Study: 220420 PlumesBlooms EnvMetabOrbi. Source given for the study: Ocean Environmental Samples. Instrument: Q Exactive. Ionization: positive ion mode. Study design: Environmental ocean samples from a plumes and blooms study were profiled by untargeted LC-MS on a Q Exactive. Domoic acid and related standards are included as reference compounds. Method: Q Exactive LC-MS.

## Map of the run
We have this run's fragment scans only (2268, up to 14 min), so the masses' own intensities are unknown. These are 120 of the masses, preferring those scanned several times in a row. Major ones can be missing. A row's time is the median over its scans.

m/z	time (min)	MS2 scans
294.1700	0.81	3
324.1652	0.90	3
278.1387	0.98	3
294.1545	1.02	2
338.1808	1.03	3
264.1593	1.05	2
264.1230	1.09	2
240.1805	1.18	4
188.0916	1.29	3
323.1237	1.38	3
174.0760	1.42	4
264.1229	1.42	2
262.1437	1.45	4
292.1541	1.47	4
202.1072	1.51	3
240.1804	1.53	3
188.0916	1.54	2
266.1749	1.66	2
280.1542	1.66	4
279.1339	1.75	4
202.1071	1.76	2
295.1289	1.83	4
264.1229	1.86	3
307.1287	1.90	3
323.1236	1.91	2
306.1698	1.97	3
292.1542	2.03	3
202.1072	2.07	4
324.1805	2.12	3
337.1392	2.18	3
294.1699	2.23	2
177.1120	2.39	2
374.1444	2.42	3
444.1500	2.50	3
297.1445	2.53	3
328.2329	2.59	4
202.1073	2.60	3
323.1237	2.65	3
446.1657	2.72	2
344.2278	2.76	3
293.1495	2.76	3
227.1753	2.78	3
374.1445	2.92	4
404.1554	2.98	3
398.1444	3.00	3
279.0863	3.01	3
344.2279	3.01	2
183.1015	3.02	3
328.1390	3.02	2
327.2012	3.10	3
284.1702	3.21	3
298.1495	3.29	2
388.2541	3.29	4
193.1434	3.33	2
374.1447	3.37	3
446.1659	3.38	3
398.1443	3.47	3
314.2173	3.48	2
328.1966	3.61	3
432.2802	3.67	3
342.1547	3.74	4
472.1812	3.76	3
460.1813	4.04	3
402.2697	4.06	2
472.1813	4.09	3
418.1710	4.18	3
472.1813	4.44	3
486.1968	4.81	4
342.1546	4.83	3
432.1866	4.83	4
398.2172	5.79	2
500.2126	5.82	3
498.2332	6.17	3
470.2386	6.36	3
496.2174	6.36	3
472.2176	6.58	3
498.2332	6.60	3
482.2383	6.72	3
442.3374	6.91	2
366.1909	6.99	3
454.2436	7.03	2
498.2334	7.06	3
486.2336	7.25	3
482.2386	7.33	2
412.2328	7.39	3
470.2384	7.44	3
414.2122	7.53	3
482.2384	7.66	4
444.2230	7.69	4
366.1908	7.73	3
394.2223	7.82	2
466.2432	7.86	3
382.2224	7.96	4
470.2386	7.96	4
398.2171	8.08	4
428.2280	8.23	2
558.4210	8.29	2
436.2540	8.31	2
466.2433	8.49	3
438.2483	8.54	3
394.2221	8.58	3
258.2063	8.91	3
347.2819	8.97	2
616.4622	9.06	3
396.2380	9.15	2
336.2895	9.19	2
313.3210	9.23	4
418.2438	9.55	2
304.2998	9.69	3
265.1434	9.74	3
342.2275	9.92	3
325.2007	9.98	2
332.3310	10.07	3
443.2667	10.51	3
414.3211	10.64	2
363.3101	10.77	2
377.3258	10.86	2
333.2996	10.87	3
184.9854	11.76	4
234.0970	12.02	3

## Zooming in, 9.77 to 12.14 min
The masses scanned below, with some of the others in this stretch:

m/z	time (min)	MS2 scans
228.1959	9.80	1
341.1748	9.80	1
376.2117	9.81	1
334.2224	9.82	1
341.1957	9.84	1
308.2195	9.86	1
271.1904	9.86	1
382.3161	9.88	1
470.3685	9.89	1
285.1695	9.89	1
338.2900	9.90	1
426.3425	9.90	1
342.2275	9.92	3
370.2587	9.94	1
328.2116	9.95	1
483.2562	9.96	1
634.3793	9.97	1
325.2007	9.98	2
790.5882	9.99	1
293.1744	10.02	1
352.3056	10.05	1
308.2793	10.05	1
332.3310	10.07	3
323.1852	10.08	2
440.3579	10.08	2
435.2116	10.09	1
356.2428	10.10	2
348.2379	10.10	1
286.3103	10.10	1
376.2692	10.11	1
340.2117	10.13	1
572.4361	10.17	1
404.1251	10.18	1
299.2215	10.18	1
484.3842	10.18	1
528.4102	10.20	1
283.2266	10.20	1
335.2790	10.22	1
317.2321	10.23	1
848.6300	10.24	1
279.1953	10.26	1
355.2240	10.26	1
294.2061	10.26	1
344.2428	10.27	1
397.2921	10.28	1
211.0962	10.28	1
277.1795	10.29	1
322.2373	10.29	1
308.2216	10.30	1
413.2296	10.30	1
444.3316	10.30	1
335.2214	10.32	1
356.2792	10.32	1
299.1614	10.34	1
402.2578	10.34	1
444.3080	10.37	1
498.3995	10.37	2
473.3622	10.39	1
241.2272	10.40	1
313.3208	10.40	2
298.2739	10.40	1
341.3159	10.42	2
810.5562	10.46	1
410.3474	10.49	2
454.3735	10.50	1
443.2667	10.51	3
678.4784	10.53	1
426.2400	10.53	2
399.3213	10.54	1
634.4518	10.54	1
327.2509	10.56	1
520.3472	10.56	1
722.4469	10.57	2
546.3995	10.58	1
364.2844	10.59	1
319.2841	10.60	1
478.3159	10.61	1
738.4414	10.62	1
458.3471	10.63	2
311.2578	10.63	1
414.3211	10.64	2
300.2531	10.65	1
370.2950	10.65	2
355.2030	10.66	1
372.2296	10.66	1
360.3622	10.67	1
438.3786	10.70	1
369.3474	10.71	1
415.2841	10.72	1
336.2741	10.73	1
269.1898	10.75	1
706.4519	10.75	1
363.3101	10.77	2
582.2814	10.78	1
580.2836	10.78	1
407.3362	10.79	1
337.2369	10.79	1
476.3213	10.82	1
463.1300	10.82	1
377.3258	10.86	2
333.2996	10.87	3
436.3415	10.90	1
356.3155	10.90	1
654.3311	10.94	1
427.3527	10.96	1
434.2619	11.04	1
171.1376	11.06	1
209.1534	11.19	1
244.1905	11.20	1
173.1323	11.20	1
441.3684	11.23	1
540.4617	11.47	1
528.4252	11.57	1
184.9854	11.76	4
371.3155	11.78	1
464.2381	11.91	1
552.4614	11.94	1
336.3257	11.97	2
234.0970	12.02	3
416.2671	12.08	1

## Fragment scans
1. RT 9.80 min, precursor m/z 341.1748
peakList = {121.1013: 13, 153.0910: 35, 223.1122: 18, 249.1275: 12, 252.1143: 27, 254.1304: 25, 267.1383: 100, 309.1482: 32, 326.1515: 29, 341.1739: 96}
The ion is C21H25O4+.
Peak formulas, by exact mass: 121.1013 = C9H13+; 153.0910 = C9H13O2+ (C12H12O2 lost); 223.1122 = C16H15O+ (C5H10O3 lost); 249.1275 = C18H17O+ (C3H8O3 lost); 252.1143 = C17H16O2+•; 254.1304 = C17H18O2+•; 267.1383 = C18H19O2+ (C3H6O2 lost); 309.1482 = C20H21O3+ (CH4O lost); 326.1515 = C20H22O4+•; 341.1739 = C21H25O4+ precursor

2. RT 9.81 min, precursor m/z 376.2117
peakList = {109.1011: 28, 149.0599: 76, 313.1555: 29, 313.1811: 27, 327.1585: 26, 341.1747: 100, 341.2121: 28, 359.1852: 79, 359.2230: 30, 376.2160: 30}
C21H30NO5+; most likely C21H26O5 as [M+NH4]+. No structure assigned.
Peak formulas, by exact mass: 109.1011 = C8H13+; 149.0599 = C9H9O2+; 327.1585 = C20H23O4+; 341.1747 = C21H25O4+ (H2O + NH3 lost); 359.1852 = C21H27O5+ (NH3 lost); 376.2160 = C21H30NO5+ precursor

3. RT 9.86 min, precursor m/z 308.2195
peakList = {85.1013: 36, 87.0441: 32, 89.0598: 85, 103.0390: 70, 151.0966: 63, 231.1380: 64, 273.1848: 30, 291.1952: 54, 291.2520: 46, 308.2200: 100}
The ion is C16H31NNaO3+. This ion alone may not settle the call.
Peak formulas, by exact mass: 85.1013 = C6H13+; 87.0441 = C4H7O2+; 103.0390 = C4H7O3+; 308.2200 = C16H31NNaO3+ precursor

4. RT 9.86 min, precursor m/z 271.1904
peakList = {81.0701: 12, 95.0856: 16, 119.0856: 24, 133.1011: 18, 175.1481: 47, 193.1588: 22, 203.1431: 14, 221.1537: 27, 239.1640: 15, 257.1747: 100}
A weak lead: FA 14:2;O2 methyl ester, C15H26O4, [M+H]+.
Peak formulas, by exact mass: 81.0701 = C6H9+ (C9H18O4 lost); 95.0856 = C7H11+ (C8H16O4 lost); 119.0856 = C9H11+; 133.1011 = C10H13+; 175.1481 = C13H19+; 193.1588 = C13H21O+ (C2H6O3 lost); 203.1431 = C14H19O+; 221.1537 = C14H21O2+; 239.1640 = C14H23O3+ (CH4O lost); 257.1747 = C14H25O4+ (CH2 lost)

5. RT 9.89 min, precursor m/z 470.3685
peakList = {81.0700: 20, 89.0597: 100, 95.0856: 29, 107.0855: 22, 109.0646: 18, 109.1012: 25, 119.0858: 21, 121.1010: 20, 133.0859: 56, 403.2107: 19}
[M+NH4]+ of C23H48O8; a weak lead is CCCCCCCCCOCCOCCOCCOCCOCCOCCOCCO or something close to it.
Peak formulas, by exact mass: 81.0700 = C6H9+; 89.0597 = C4H9O2+; 95.0856 = C7H11+; 107.0855 = C8H11+; 109.0646 = C7H9O+; 109.1012 = C8H13+; 119.0858 = C9H11+; 121.1010 = C9H13+; 133.0859 = C6H13O3+
Candidates for C23H48O8 [M+NH4]+, with the chance of each: CCCCCCCCCOCCOCCOCCOCCOCCOCCOCCO (22%); none of these (78%)

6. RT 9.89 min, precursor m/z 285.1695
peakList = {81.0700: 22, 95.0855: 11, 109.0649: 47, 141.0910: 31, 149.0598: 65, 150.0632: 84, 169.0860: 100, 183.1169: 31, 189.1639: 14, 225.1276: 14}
C15H25O5+; most likely C15H24O5 as [M+H]+. No structure assigned.
Peak formulas, by exact mass: 81.0700 = C6H9+; 95.0855 = C7H11+ (C8H14O5 lost); 109.0649 = C7H9O+ (C8H16O4 lost); 141.0910 = C8H13O2+ (C7H12O3 lost); 149.0598 = C9H9O2+; 169.0860 = C9H13O3+ (C6H12O2 lost); 183.1169 = C14H15+; 189.1639 = C14H21+ (CH4O5 lost)

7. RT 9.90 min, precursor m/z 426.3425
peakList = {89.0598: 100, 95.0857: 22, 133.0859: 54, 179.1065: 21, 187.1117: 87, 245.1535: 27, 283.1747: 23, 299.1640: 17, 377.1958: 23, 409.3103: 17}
Small ions: 133.0859 C6H13O3+, 95.0857 C7H11+, 89.0598 C4H9O2+. No formula scored well. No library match.

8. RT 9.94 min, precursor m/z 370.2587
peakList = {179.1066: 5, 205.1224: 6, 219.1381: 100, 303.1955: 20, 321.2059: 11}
Ion formula probably C20H36NO5+. A better scan would help confirm this. Much of the strong signal is not assigned to this ion.

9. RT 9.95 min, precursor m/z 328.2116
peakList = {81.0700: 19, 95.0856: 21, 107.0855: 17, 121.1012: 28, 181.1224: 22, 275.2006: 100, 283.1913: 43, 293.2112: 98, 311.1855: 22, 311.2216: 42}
The ion is C17H30NO5+. A better scan would help confirm this.

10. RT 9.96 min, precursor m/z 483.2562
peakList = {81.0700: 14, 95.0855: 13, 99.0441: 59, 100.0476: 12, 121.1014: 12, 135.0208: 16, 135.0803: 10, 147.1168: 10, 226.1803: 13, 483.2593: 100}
Ion formula probably C23H40NaO9+. This ion alone may not settle the call.
Peak formulas, by exact mass: 81.0700 = C6H9+; 95.0855 = C7H11+; 99.0441 = C5H7O2+; 121.1014 = C9H13+; 135.0803 = C9H11O+; 147.1168 = C11H15+; 483.2593 = C23H40NaO9+ precursor

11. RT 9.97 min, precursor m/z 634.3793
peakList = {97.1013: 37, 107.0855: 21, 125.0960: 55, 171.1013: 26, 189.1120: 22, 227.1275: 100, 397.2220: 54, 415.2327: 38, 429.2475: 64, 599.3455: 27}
C31H56NO12+; most likely C31H52O12 as [M+NH4]+. No structure assigned.
Peak formulas, by exact mass: 97.1013 = C7H13+; 107.0855 = C8H11+; 125.0960 = C8H13O+; 171.1013 = C9H15O3+; 189.1120 = C9H17O4+; 227.1275 = C12H19O4+; 397.2220 = C21H33O7+; 415.2327 = C21H35O8+; 429.2475 = C22H37O8+

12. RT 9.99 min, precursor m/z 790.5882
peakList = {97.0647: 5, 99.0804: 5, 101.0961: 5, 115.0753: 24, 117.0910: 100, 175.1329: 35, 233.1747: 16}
[M+NH4]+ of C39H80O14, probably CC(O)COC(C)COC(C)COC(C)COC(C)COC(C)COC(C)COC(C)COC(C)COC(C)COC(C)COC(C)COC(C)CO. Likely class: Organooxygen compounds.
Peak formulas, by exact mass: 97.0647 = C6H9O+; 99.0804 = C6H11O+; 101.0961 = C6H13O+; 115.0753 = C6H11O2+; 117.0910 = C6H13O2+; 175.1329 = C9H19O3+; 233.1747 = C12H25O4+
Candidates for C39H80O14 [M+NH4]+, with the chance of each: CC(O)COC(C)COC(C)COC(C)COC(C)COC(C)COC(C)COC(C)COC(C)COC(C)COC(C)COC(C)COC(C)CO (76%); none of these (24%)

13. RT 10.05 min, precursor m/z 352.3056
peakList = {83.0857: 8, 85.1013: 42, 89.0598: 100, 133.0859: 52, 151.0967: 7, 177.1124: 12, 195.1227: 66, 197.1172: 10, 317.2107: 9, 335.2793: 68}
C18H42NO5+; most likely C18H38O5 as [M+NH4]+. No structure assigned. Likely class: Organooxygen compounds.
Peak formulas, by exact mass: 83.0857 = C6H11+; 85.1013 = C6H13+; 151.0967 = C6H15O4+; 195.1227 = C8H19O5+ (C10H23N lost); 335.2793 = C18H39O5+ (NH3 lost)
Candidates for C18H38O5 [M+NH4]+, with the chance of each: 2-[2-[2-(2-decoxyethoxy)ethoxy]ethoxy]ethanol, CCCCCCCCCCOCCOCCOCCOCCO (37%); 2-[2-[2-[2-(8-methylnonoxy)ethoxy]ethoxy]ethoxy]ethanol, CC(C)CCCCCCCOCCOCCOCCOCCO (5%); none of these (58%)

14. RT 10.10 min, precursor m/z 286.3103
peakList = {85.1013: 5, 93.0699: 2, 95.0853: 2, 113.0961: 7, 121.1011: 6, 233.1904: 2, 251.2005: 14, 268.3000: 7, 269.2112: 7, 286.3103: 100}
C18H40NO+; most likely C18H39NO as [M+H]+. No structure assigned.

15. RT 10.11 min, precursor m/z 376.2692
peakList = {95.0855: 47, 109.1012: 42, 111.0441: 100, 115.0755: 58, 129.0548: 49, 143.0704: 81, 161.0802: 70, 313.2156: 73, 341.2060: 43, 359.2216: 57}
Small ions: 143.0704 C7H11O3+, 129.0548 C6H9O3+, 115.0755 C6H11O2+, 111.0441 C6H7O2+, 109.1012 C8H13+, 95.0855 C7H11+. No formula scored well. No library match.

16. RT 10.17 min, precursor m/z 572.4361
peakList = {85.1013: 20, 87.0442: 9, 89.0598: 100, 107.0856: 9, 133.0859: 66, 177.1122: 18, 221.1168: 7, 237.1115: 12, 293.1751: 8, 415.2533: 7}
C28H62NO10+; most likely C28H58O10 as [M+NH4]+. No structure assigned. Likely class: Organooxygen compounds.
Peak formulas, by exact mass: 85.1013 = C6H13+; 87.0442 = C4H7O2+; 89.0598 = C4H9O2+; 107.0856 = C8H11+; 133.0859 = C6H13O3+; 177.1122 = C8H17O4+; 221.1168 = C13H17O3+; 237.1115 = C13H17O4+; 293.1751 = C17H25O4+; 415.2533 = C18H39O10+ (C10H23N lost)
Candidates for C28H58O10 [M+NH4]+, with the chance of each: CCCCCCCCCCOCCOCCOCCOCCOCCOCCOCCOCCOCCO (46%); CC(C)CCCCCCCOCCOCCOCCOCCOCCOCCOCCOCCOCCO (5%); none of these (49%)

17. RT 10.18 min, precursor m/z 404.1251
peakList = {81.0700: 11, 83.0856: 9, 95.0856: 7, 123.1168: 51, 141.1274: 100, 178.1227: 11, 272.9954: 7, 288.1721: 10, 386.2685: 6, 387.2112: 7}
Formula candidates: C19H19FN3O6+, score 0.58; C21H23ClNO5+, score 0.19. Top candidate: [M+H]+ of C19H18FN3O6. Under C19H19FN3O6+: fragments: 178.1227 C11H16NO+, 123.1168 C9H15+, 95.0856 C7H11+, 83.0856 C6H11+, 81.0700 C6H9+. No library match.

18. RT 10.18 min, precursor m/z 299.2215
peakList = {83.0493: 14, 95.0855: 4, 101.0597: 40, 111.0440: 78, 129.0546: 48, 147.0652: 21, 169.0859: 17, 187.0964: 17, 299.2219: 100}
The ion is C17H31O4+. Likely class: Fatty Acyls.
Peak formulas, by exact mass: 83.0493 = C5H7O+; 95.0855 = C7H11+; 101.0597 = C5H9O2+ (C12H22O2 lost); 111.0440 = C6H7O2+ (C11H24O2 lost); 129.0546 = C6H9O3+ (C11H22O lost); 147.0652 = C6H11O4+ (C11H20 lost); 169.0859 = C9H13O3+ (C8H18O lost); 187.0964 = C9H15O4+ (C8H16 lost); 299.2219 = C17H31O4+ precursor

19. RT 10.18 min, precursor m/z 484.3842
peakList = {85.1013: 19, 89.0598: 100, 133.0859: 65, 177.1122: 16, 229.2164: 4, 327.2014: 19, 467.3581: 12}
[M+NH4]+ of C24H50O8; a weak lead is CCCCCCCCCCOCCOCCOCCOCCOCCOCCOCCO or something close to it.
Peak formulas, by exact mass: 85.1013 = C6H13+; 89.0598 = C4H9O2+; 133.0859 = C6H13O3+; 177.1122 = C8H17O4+; 229.2164 = C14H29O2+; 327.2014 = C14H31O8+ (C10H23N lost); 467.3581 = C24H51O8+ (NH3 lost)

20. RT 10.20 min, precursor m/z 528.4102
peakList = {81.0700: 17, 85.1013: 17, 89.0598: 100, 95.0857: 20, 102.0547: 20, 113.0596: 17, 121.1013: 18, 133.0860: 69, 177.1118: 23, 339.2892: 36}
C26H58NO9+; most likely C26H54O9 as [M+NH4]+. No structure assigned.
Peak formulas, by exact mass: 81.0700 = C6H9+; 85.1013 = C6H13+; 89.0598 = C4H9O2+; 95.0857 = C7H11+; 113.0596 = C6H9O2+; 121.1013 = C9H13+; 133.0860 = C6H13O3+; 177.1118 = C8H17O4+
Candidates for C26H54O9 [M+NH4]+, with the chance of each: CCCCCCCCCCOCCOCCOCCOCCOCCOCCOCCOCCO (45%); none of these (55%)

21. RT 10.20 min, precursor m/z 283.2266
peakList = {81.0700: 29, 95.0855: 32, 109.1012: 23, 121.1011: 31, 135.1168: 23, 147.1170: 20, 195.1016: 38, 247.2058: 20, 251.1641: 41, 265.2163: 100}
The ion is C17H31O3+.
Peak formulas, by exact mass: 81.0700 = C6H9+; 95.0855 = C7H11+ (C10H20O3 lost); 109.1012 = C8H13+ (C9H18O3 lost); 121.1011 = C9H13+ (C8H18O3 lost); 135.1168 = C10H15+ (C7H16O3 lost); 147.1170 = C11H15+; 247.2058 = C17H27O+ (2 H2O lost); 265.2163 = C17H29O2+ (H2O lost)

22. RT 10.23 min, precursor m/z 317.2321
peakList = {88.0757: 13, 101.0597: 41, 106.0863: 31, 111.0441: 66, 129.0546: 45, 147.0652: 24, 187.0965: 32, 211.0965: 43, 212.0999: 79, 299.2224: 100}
C17H33O5+; most likely C17H32O5 as [M+H]+. No structure assigned.
Peak formulas, by exact mass: 101.0597 = C5H9O2+; 111.0441 = C6H7O2+; 129.0546 = C6H9O3+ (C11H24O2 lost); 147.0652 = C6H11O4+ (C11H22O lost); 187.0965 = C9H15O4+ (C8H18O lost); 299.2224 = C17H31O4+ (H2O lost)

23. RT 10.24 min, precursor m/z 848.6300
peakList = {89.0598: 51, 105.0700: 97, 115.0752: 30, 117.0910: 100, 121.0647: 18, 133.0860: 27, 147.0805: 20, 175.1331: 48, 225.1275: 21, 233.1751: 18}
[M+NH4]+ of C42H86O15, probably CC(O)COC(C)COC(C)COC(C)COC(C)COC(C)COC(C)COC(C)COC(C)COC(C)COC(C)COC(C)COC(C)COC(C)CO. Likely class: Organooxygen compounds.
Peak formulas, by exact mass: 89.0598 = C4H9O2+ (*COC(C)CO); 105.0700 = C8H9+; 115.0752 = C6H11O2+; 117.0910 = C6H13O2+; 121.0647 = C8H9O+; 133.0860 = C6H13O3+; 147.0805 = C10H11O+; 175.1331 = C9H19O3+; 225.1275 = C16H17O+; 233.1751 = C12H25O4+
Candidates for C42H86O15 [M+NH4]+, with the chance of each: CC(O)COC(C)COC(C)COC(C)COC(C)COC(C)COC(C)COC(C)COC(C)COC(C)COC(C)COC(C)COC(C)COC(C)CO (72%); OCCCOCCCOCCCOCCCOCCCOCCCOCCCOCCCOCCCOCCCOCCCOCCCOCCCOCCCO (5%); none of these (23%)

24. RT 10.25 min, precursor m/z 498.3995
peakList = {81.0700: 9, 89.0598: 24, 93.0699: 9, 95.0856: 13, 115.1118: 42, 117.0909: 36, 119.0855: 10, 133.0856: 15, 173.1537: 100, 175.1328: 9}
C25H56NO8+; most likely C25H52O8 as [M+NH4]+. No structure assigned.
Peak formulas, by exact mass: 81.0700 = C6H9+; 89.0598 = C4H9O2+; 93.0699 = C7H9+; 95.0856 = C7H11+; 115.1118 = C7H15O+; 117.0909 = C6H13O2+; 119.0855 = C9H11+; 133.0856 = C6H13O3+; 173.1537 = C10H21O2+; 175.1328 = C9H19O3+
Candidates for C25H52O8 [M+NH4]+, with the chance of each: CCCCOCC(C)OCC(C)OCC(C)OCC(C)OCC(C)OCC(C)OCC(C)O (30%); CC(C)COC(C)COC(C)COC(C)COC(C)COC(C)COC(C)COC(C)CO (5%); CCCCOC(C)COC(C)COC(C)COC(C)COC(C)COC(C)COC(C)CO (4%); none of these (61%)

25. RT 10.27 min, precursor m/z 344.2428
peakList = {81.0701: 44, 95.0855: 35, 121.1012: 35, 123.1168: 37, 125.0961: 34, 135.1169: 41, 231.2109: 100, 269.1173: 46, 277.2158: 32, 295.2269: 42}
C18H34NO5+; most likely C18H30O5 as [M+NH4]+. No structure assigned. A better scan would help confirm this.
Peak formulas, by exact mass: 81.0701 = C6H9+; 95.0855 = C7H11+; 121.1012 = C9H13+; 123.1168 = C9H15+; 125.0961 = C8H13O+; 135.1169 = C10H15+; 231.2109 = C17H27+

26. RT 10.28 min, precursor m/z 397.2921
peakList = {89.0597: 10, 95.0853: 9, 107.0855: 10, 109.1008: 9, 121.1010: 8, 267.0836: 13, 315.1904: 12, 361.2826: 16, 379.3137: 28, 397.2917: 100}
Small ions: 121.1010 C9H13+, 109.1008 C8H13+, 107.0855 C8H11+, 95.0853 C7H11+, 89.0597 C4H9O2+. No formula scored well. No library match.

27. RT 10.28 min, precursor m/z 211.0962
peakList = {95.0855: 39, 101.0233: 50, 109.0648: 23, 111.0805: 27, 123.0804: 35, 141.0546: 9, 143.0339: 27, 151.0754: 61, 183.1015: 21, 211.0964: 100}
The ion is C11H15O4+.
Peak formulas, by exact mass: 95.0855 = C7H11+ (C4H4O4 lost); 101.0233 = C4H5O3+ (C7H10O lost); 109.0648 = C7H9O+ (C4H6O3 lost); 111.0805 = C7H11O+ (C4H4O3 lost); 123.0804 = C8H11O+ (C3H4O3 lost); 141.0546 = C7H9O3+ (C4H6O lost); 143.0339 = C6H7O4+ (C5H8 lost); 151.0754 = C9H11O2+ (C2H4O2 lost); 183.1015 = C10H15O3+ (CO lost); 211.0964 = C11H15O4+ precursor

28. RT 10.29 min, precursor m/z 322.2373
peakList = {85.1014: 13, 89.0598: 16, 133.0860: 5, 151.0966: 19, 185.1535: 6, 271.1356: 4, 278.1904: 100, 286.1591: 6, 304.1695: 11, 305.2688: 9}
C19H32NO3+; most likely C19H28O3 as [M+NH4]+. No structure assigned.

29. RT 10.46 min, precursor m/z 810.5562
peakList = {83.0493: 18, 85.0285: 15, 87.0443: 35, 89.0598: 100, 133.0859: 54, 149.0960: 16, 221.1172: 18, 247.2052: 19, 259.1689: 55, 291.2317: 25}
C41H80NO14+; most likely C41H76O14 as [M+NH4]+. No structure assigned.
Peak formulas, by exact mass: 83.0493 = C5H7O+; 85.0285 = C4H5O2+; 87.0443 = C4H7O2+; 89.0598 = C4H9O2+; 133.0859 = C6H13O3+; 149.0960 = C10H13O+; 221.1172 = C13H17O3+; 247.2052 = C17H27O+; 259.1689 = C17H23O2+; 291.2317 = C19H31O2+
Candidates for C41H76O14 [M+NH4]+, with the chance of each: CCCCCCCCCc1ccc(OCCOCCOCCOCCOCCOCCOCCOCCOCCOCCOCCOCCOCCO)cc1 (38%); none of these (62%)

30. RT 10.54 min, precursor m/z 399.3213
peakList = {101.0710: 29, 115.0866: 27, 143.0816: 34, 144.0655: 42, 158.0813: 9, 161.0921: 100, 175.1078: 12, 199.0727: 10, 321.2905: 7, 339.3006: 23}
C22H43N2O4+; most likely C22H42N2O4 as [M+H]+. No structure assigned. Likely class: Carboxylic acids and derivatives.
Peak formulas, by exact mass: 101.0710 = C4H9N2O+; 115.0866 = C5H11N2O+; 143.0816 = C6H11N2O2+; 144.0655 = C6H10NO3+; 158.0813 = C7H12NO3+; 161.0921 = C6H13N2O3+; 175.1078 = C7H15N2O3+; 321.2905 = C20H37N2O+ (C2H6O3 lost); 339.3006 = C20H39N2O2+ (C2H4O2 lost)

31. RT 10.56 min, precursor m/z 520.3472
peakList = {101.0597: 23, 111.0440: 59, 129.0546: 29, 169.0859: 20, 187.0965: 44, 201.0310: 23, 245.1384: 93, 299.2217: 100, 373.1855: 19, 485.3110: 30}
C26H50NO9+; most likely C26H46O9 as [M+NH4]+. No structure assigned.
Peak formulas, by exact mass: 101.0597 = C5H9O2+; 111.0440 = C6H7O2+; 129.0546 = C6H9O3+; 169.0859 = C9H13O3+; 187.0965 = C9H15O4+; 245.1384 = C12H21O5+; 299.2217 = C17H31O4+; 485.3110 = C26H45O8+ (H2O + NH3 lost)

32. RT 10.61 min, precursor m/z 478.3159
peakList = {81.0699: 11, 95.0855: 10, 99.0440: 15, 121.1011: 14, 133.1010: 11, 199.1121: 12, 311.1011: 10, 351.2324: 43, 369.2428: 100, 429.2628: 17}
C27H44NO6+; most likely C27H40O6 as [M+NH4]+. No structure assigned.
Peak formulas, by exact mass: 81.0699 = C6H9+; 95.0855 = C7H11+; 99.0440 = C5H7O2+; 121.1011 = C9H13+; 133.1010 = C10H13+; 199.1121 = C14H15O+; 351.2324 = C24H31O2+; 369.2428 = C24H33O3+; 429.2628 = C26H37O5+

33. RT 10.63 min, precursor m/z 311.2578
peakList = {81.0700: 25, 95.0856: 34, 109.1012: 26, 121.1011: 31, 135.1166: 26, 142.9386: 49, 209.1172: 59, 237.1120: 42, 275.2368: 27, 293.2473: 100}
The ion is C19H35O3+.
Peak formulas, by exact mass: 81.0700 = C6H9+; 95.0856 = C7H11+; 109.1012 = C8H13+; 121.1011 = C9H13+ (C10H22O3 lost); 135.1166 = C10H15+ (C9H20O3 lost); 275.2368 = C19H31O+ (2 H2O lost); 293.2473 = C19H33O2+ (H2O lost)

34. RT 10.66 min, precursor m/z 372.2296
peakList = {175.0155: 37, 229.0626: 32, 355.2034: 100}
The ion is C19H35NO4P+. This ion alone may not settle the call.
Peak formulas, by exact mass: 175.0155 = C6H8O4P+ (C13H27N lost); 229.0626 = C10H14O4P+ (C9H21N lost); 355.2034 = C19H32O4P+ (NH3 lost)

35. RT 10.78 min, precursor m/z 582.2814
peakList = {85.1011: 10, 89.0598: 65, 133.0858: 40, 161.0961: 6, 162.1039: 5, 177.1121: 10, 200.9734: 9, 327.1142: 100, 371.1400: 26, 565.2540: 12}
Mass differences fit NH3 to 565.2540. Small ions: 133.0858 C6H13O3+, 89.0598 C4H9O2+, 85.1011 C6H13+. No formula scored well. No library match.

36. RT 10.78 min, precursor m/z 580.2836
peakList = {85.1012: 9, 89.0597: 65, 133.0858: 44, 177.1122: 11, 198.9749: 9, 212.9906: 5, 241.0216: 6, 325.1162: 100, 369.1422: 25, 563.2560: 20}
Small ions: 133.0858 C6H13O3+, 89.0597 C4H9O2+, 85.1012 C6H13+. Formula candidates: C26H43N3NaO10+, score 0.09. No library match.

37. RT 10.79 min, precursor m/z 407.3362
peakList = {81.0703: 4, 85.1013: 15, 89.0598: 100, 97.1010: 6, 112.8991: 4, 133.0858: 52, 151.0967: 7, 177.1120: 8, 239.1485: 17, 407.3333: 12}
Level 3: C22H46O6 | [M+H]+ | Laureth-5 or isomer | C(COCCOCCCCCCCCCCCC)OCCOCCOCCO Branching and double-bond position are not determined by this spectrum.
Peak formulas, by exact mass: 85.1013 = C6H13+; 97.1010 = C7H13+; 151.0967 = C6H15O4+; 239.1485 = C10H23O6+ (C12H24 lost); 407.3333 = C22H47O6+ precursor

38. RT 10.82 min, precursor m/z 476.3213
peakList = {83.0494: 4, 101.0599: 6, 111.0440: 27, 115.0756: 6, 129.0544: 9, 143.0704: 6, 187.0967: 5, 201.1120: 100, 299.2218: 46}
The ion is C24H46NO8+.
Peak formulas, by exact mass: 83.0494 = C5H7O+; 101.0599 = C5H9O2+; 111.0440 = C6H7O2+; 115.0756 = C6H11O2+; 129.0544 = C6H9O3+; 143.0704 = C7H11O3+; 187.0967 = C9H15O4+; 201.1120 = C10H17O4+; 299.2218 = C17H31O4+ (C7H15NO4 lost)

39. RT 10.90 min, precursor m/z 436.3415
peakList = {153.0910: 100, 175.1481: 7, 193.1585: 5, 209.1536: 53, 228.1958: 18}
Ion formula probably C26H46NO4+.
Peak formulas, by exact mass: 153.0910 = C9H13O2+; 175.1481 = C13H19+; 193.1585 = C13H21O+; 209.1536 = C13H21O2+; 228.1958 = C13H26NO2+

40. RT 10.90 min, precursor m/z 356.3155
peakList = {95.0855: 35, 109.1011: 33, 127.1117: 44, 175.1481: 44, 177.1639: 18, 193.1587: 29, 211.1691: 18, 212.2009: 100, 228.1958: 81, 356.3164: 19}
The ion is C21H42NO3+.
Peak formulas, by exact mass: 95.0855 = C7H11+; 109.1011 = C8H13+; 127.1117 = C8H15O+; 175.1481 = C13H19+; 177.1639 = C13H21+; 193.1587 = C13H21O+; 211.1691 = C13H23O2+ (C8H19NO lost); 212.2009 = C13H26NO+ (C8H16O2 lost); 228.1958 = C13H26NO2+ (C8H16O lost); 356.3164 = C21H42NO3+ precursor

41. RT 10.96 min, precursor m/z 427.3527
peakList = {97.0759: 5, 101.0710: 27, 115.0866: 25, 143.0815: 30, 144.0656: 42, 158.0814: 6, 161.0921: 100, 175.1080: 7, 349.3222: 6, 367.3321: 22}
C24H47N2O4+; most likely C24H46N2O4 as [M+H]+. No structure assigned. Likely class: Carboxylic acids and derivatives.
Peak formulas, by exact mass: 97.0759 = C5H9N2+; 101.0710 = C4H9N2O+; 115.0866 = C5H11N2O+; 143.0815 = C6H11N2O2+; 144.0656 = C6H10NO3+; 158.0814 = C7H12NO3+; 161.0921 = C6H13N2O3+; 175.1080 = C7H15N2O3+; 349.3222 = C22H41N2O+ (C2H6O3 lost); 367.3321 = C22H43N2O2+ (C2H4O2 lost)

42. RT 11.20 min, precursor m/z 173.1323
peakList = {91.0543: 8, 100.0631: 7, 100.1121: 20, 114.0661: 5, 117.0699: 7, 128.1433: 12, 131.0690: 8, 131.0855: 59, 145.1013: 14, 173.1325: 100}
The ion is C13H17+.
Peak formulas, by exact mass: 91.0543 = C7H7+ (C6H10 lost); 117.0699 = C9H9+ (C4H8 lost); 131.0855 = C10H11+ (C3H6 lost); 145.1013 = C11H13+ (C2H4 lost); 173.1325 = C13H17+ precursor

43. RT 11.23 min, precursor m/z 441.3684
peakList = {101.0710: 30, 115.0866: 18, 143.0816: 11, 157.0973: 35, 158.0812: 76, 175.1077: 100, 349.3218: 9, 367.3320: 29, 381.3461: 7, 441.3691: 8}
C25H49N2O4+; most likely C25H48N2O4 as [M+H]+. No structure assigned. Likely class: Carboxylic acids and derivatives.
Peak formulas, by exact mass: 101.0710 = C4H9N2O+; 115.0866 = C5H11N2O+; 143.0816 = C6H11N2O2+; 157.0973 = C7H13N2O2+; 158.0812 = C7H12NO3+; 175.1077 = C7H15N2O3+; 349.3218 = C22H41N2O+ (C3H8O3 lost); 367.3320 = C22H43N2O2+ (C3H6O2 lost); 441.3691 = C25H49N2O4+ precursor

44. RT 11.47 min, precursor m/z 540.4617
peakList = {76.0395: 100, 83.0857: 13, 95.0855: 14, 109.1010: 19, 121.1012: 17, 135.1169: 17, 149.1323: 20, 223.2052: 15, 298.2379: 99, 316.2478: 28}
The ion is C32H62NO5+. Likely class: Carboxylic acids and derivatives.
Peak formulas, by exact mass: 76.0395 = C2H6NO2+; 83.0857 = C6H11+; 95.0855 = C7H11+; 109.1010 = C8H13+; 121.1012 = C9H13+; 135.1169 = C10H15+; 149.1323 = C11H17+; 223.2052 = C15H27O+; 298.2379 = C17H32NO3+; 316.2478 = C17H34NO4+

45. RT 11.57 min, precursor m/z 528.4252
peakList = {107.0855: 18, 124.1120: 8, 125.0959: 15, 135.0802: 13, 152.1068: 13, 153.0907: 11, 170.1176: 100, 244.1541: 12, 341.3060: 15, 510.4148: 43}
C30H58NO6+; most likely C30H57NO6 as [M+H]+. No structure assigned. Likely class: Glycerolipids.
Peak formulas, by exact mass: 107.0855 = C8H11+; 124.1120 = C8H14N+; 125.0959 = C8H13O+; 135.0802 = C9H11O+; 152.1068 = C9H14NO+; 153.0907 = C9H13O2+; 170.1176 = C9H16NO2+; 244.1541 = C12H22NO4+; 341.3060 = C21H41O3+ (C9H17NO3 lost); 510.4148 = C30H56NO5+ (H2O lost)
Candidates for C30H57NO6 [M+H]+, with the chance of each: CCCCCCCCCCCCCCCCCC(=O)OC(CO)COC(=O)CCCCCCCC(N)=O (in silico) (7%); CCCCCCCCCCCCCCCCCC(=O)OCC(CO)OC(=O)CCCCCCCC(N)=O (in silico) (4%); none of these (89%)

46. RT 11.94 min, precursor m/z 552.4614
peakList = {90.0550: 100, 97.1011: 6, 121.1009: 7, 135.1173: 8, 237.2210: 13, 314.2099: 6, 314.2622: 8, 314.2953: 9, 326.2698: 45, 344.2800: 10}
C33H62NO5+; most likely C33H61NO5 as [M+H]+. No structure assigned. Likely class: Carboxylic acids and derivatives.
Peak formulas, by exact mass: 90.0550 = C3H8NO2+; 97.1011 = C7H13+; 121.1009 = C9H13+; 135.1173 = C10H15+; 237.2210 = C16H29O+; 326.2698 = C19H36NO3+; 344.2800 = C19H38NO4+
Candidates for C33H61NO5 [M+H]+, with the chance of each: COC(=O)CNC(=O)CC(CCCCCCCCCCC(C)C)OC(=O)CCC=CCCCCCCC(C)C (in silico) (10%); COC(=O)CNC(=O)CC(CCCCCCCCCC(C)C)OC(=O)CCC=CCCCCCCCC(C)C (in silico) (3%); none of these (87%)

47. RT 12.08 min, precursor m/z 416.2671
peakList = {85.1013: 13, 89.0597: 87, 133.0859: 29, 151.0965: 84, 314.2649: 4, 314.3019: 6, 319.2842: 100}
[M+NH4]+ of C18H38O7S; a weak lead is 2-[2-(2-dodecoxyethoxy)ethoxy]ethyl hydrogen sulfate, CCCCCCCCCCCCOCCOCCOCCOS(=O)(=O)O or something close to it. Likely class: Organic sulfuric acids and derivatives.
Peak formulas, by exact mass: 85.1013 = C6H13+; 89.0597 = C4H9O2+; 133.0859 = C6H13O3+; 151.0965 = C6H15O4+; 319.2842 = C18H39O4+ (H3NO3S lost)

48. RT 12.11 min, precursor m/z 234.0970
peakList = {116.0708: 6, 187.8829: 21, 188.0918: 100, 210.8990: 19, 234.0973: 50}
C9H16NO6+; most likely C9H15NO6 as [M+H]+. No structure assigned.
Peak formulas, by exact mass: 116.0708 = C5H10NO2+ (C4H6O4 lost); 188.0918 = C8H14NO4+ (CH2O2 lost); 234.0973 = C9H16NO6+ precursor
Candidates for C9H15NO6 [M+H]+, with the chance of each: 2-[bis(1-carboxyethyl)amino]propanoic acid, CC(C(=O)O)N(C(C)C(=O)O)C(C)C(=O)O (21%); 2-[[(1S)-1-carboxyethyl]amino]hexanedioic acid, CC(NC(CCCC(=O)O)C(=O)O)C(=O)O (8%); none of these (71%)

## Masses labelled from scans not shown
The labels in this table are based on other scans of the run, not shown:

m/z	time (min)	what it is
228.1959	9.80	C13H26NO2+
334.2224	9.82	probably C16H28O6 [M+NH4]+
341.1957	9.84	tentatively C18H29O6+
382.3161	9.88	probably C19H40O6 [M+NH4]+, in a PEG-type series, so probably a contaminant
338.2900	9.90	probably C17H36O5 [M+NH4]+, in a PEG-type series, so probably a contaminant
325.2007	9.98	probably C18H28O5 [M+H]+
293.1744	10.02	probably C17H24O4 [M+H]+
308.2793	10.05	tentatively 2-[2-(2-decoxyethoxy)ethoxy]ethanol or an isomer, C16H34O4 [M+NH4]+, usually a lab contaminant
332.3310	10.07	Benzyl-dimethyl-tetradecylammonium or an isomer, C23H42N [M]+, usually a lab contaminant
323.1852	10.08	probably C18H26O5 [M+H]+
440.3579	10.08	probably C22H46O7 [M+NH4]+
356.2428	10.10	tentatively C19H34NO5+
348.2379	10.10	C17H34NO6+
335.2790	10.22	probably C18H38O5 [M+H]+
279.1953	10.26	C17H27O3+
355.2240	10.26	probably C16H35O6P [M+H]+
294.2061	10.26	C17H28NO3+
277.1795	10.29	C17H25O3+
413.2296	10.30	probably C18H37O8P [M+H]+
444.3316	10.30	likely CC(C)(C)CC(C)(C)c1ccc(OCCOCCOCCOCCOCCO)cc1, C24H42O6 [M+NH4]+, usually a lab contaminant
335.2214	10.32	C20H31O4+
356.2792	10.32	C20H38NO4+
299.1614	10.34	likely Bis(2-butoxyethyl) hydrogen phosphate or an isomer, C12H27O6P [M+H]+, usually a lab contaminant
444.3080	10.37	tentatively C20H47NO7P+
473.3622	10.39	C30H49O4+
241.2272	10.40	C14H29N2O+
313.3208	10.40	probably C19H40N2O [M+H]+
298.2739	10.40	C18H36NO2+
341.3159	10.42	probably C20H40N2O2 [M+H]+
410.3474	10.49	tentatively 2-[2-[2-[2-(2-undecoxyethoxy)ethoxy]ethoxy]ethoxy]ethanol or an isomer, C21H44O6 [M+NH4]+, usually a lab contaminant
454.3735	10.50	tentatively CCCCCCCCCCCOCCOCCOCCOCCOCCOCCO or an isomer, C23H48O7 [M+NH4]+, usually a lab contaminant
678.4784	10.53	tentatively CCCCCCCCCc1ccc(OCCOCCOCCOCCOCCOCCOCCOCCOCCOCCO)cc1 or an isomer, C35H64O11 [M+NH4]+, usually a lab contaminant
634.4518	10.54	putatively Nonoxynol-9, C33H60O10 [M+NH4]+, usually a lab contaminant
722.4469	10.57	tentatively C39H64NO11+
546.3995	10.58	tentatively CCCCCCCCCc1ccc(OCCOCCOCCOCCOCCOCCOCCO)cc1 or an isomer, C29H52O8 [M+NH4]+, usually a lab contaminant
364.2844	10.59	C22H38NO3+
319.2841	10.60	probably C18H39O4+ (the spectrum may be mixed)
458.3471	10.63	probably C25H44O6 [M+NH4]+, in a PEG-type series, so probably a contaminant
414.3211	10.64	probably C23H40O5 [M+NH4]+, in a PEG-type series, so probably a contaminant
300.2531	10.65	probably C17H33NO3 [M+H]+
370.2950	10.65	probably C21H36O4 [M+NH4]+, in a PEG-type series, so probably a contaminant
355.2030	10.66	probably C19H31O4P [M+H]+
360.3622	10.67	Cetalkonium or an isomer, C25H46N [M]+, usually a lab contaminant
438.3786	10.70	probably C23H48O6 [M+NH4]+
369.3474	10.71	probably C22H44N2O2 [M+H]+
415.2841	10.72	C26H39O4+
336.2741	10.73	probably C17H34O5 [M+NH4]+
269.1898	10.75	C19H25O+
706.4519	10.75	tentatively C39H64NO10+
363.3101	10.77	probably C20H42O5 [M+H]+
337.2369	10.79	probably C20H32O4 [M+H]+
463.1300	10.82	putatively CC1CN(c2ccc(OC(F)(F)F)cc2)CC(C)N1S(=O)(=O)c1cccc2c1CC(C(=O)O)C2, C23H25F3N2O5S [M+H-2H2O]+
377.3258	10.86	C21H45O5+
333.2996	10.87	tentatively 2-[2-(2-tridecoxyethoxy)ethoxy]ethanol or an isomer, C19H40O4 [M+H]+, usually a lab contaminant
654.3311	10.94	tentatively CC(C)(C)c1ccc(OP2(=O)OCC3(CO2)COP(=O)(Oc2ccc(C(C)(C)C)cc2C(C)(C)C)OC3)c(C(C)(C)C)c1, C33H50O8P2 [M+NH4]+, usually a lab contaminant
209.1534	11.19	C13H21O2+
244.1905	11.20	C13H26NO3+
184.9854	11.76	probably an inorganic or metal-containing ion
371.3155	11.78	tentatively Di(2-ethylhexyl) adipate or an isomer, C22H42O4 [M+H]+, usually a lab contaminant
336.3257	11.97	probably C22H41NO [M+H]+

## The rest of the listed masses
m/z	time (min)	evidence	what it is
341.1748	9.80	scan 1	C21H25O4+
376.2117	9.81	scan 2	probably C21H26O5 [M+NH4]+
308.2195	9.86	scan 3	probably C16H31NNaO3+
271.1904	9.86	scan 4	tentatively FA 14:2;O2 methyl ester, C15H26O4 [M+H]+
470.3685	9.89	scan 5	tentatively CCCCCCCCCOCCOCCOCCOCCOCCOCCOCCO or an isomer, C23H48O8 [M+NH4]+, usually a lab contaminant
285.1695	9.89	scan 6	probably C15H24O5 [M+H]+
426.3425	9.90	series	likely an ethoxylated polymer, in a series with steps of C2H4O
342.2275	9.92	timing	probably [M+NH4]+ of the molecule that gives 325.2007 (C18H28O5)
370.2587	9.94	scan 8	tentatively C20H36NO5+ (the spectrum may be mixed)
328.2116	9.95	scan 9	probably C17H30NO5+
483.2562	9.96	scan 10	tentatively C23H40NaO9+
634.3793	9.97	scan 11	probably C31H52O12 [M+NH4]+
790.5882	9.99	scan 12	likely CC(O)COC(C)COC(C)COC(C)COC(C)COC(C)COC(C)COC(C)COC(C)COC(C)COC(C)COC(C)COC(C)CO, C39H80O14 [M+NH4]+, usually a lab contaminant
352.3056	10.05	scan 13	probably C18H38O5 [M+NH4]+
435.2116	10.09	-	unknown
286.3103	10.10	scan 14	probably C18H39NO [M+H]+
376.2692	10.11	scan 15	unknown
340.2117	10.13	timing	probably [M+NH4]+ of the molecule that gives 323.1852 (C18H26O5)
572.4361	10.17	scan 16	probably C28H58O10 [M+NH4]+
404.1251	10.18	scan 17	unknown
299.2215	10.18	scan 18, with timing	probably [M+H-H2O]+ of the molecule that gives 317.2321 (C17H32O5)
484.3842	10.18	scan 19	tentatively CCCCCCCCCCOCCOCCOCCOCCOCCOCCOCCO or an isomer, C24H50O8 [M+NH4]+, usually a lab contaminant
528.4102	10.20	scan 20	probably C26H54O9 [M+NH4]+
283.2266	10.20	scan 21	C17H31O3+
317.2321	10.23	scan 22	probably C17H32O5 [M+H]+
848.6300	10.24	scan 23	likely CC(O)COC(C)COC(C)COC(C)COC(C)COC(C)COC(C)COC(C)COC(C)COC(C)COC(C)COC(C)COC(C)COC(C)CO, C42H86O15 [M+NH4]+, usually a lab contaminant
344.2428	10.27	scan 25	probably C18H30O5 [M+NH4]+
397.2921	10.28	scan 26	unknown
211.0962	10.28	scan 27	C11H15O4+
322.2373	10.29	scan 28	probably C19H28O3 [M+NH4]+
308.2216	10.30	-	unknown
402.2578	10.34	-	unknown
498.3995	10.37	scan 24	probably C25H52O8 [M+NH4]+
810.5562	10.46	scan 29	probably C41H76O14 [M+NH4]+
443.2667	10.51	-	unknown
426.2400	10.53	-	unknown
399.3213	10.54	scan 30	probably C22H42N2O4 [M+H]+
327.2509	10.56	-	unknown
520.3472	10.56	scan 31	probably C26H46O9 [M+NH4]+
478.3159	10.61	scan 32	probably C27H40O6 [M+NH4]+
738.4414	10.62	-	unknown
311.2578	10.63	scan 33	C19H35O3+
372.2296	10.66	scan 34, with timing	probably [M+NH4]+ of the molecule that gives 355.2030 (C19H31O4P)
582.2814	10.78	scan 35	unknown
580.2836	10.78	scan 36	unknown
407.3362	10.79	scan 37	tentatively Laureth-5 or an isomer, C22H46O6 [M+H]+, usually a lab contaminant
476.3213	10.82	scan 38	C24H46NO8+
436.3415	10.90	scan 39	tentatively C26H46NO4+
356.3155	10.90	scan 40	C21H42NO3+
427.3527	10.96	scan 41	probably C24H46N2O4 [M+H]+
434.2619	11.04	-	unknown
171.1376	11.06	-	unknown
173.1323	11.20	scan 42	C13H17+
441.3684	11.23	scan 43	probably C25H48N2O4 [M+H]+
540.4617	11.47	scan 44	C32H62NO5+
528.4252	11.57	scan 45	probably C30H57NO6 [M+H]+
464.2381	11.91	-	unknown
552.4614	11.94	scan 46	probably C33H61NO5 [M+H]+
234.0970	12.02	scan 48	probably C9H15NO6 [M+H]+
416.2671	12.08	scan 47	tentatively 2-[2-(2-dodecoxyethoxy)ethoxy]ethyl hydrogen sulfate or an isomer, C18H38O7S [M+NH4]+, usually a lab contaminant

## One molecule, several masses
- At 9.98 min, 2 masses probably come from one molecule, C18H28O5: 325.2007 [M+H]+ and 342.2275 [M+NH4]+.
- At 10.08 min, 2 masses probably come from one molecule, C18H26O5: 323.1852 [M+H]+ and 340.2117 [M+NH4]+.
- At 10.23 min, 2 masses probably come from one molecule, C17H32O5: 317.2321 [M+H]+ and 299.2215 [M+H-H2O]+.
- At 10.66 min, 2 masses probably come from one molecule, C19H31O4P: 355.2030 [M+H]+ and 372.2296 [M+NH4]+.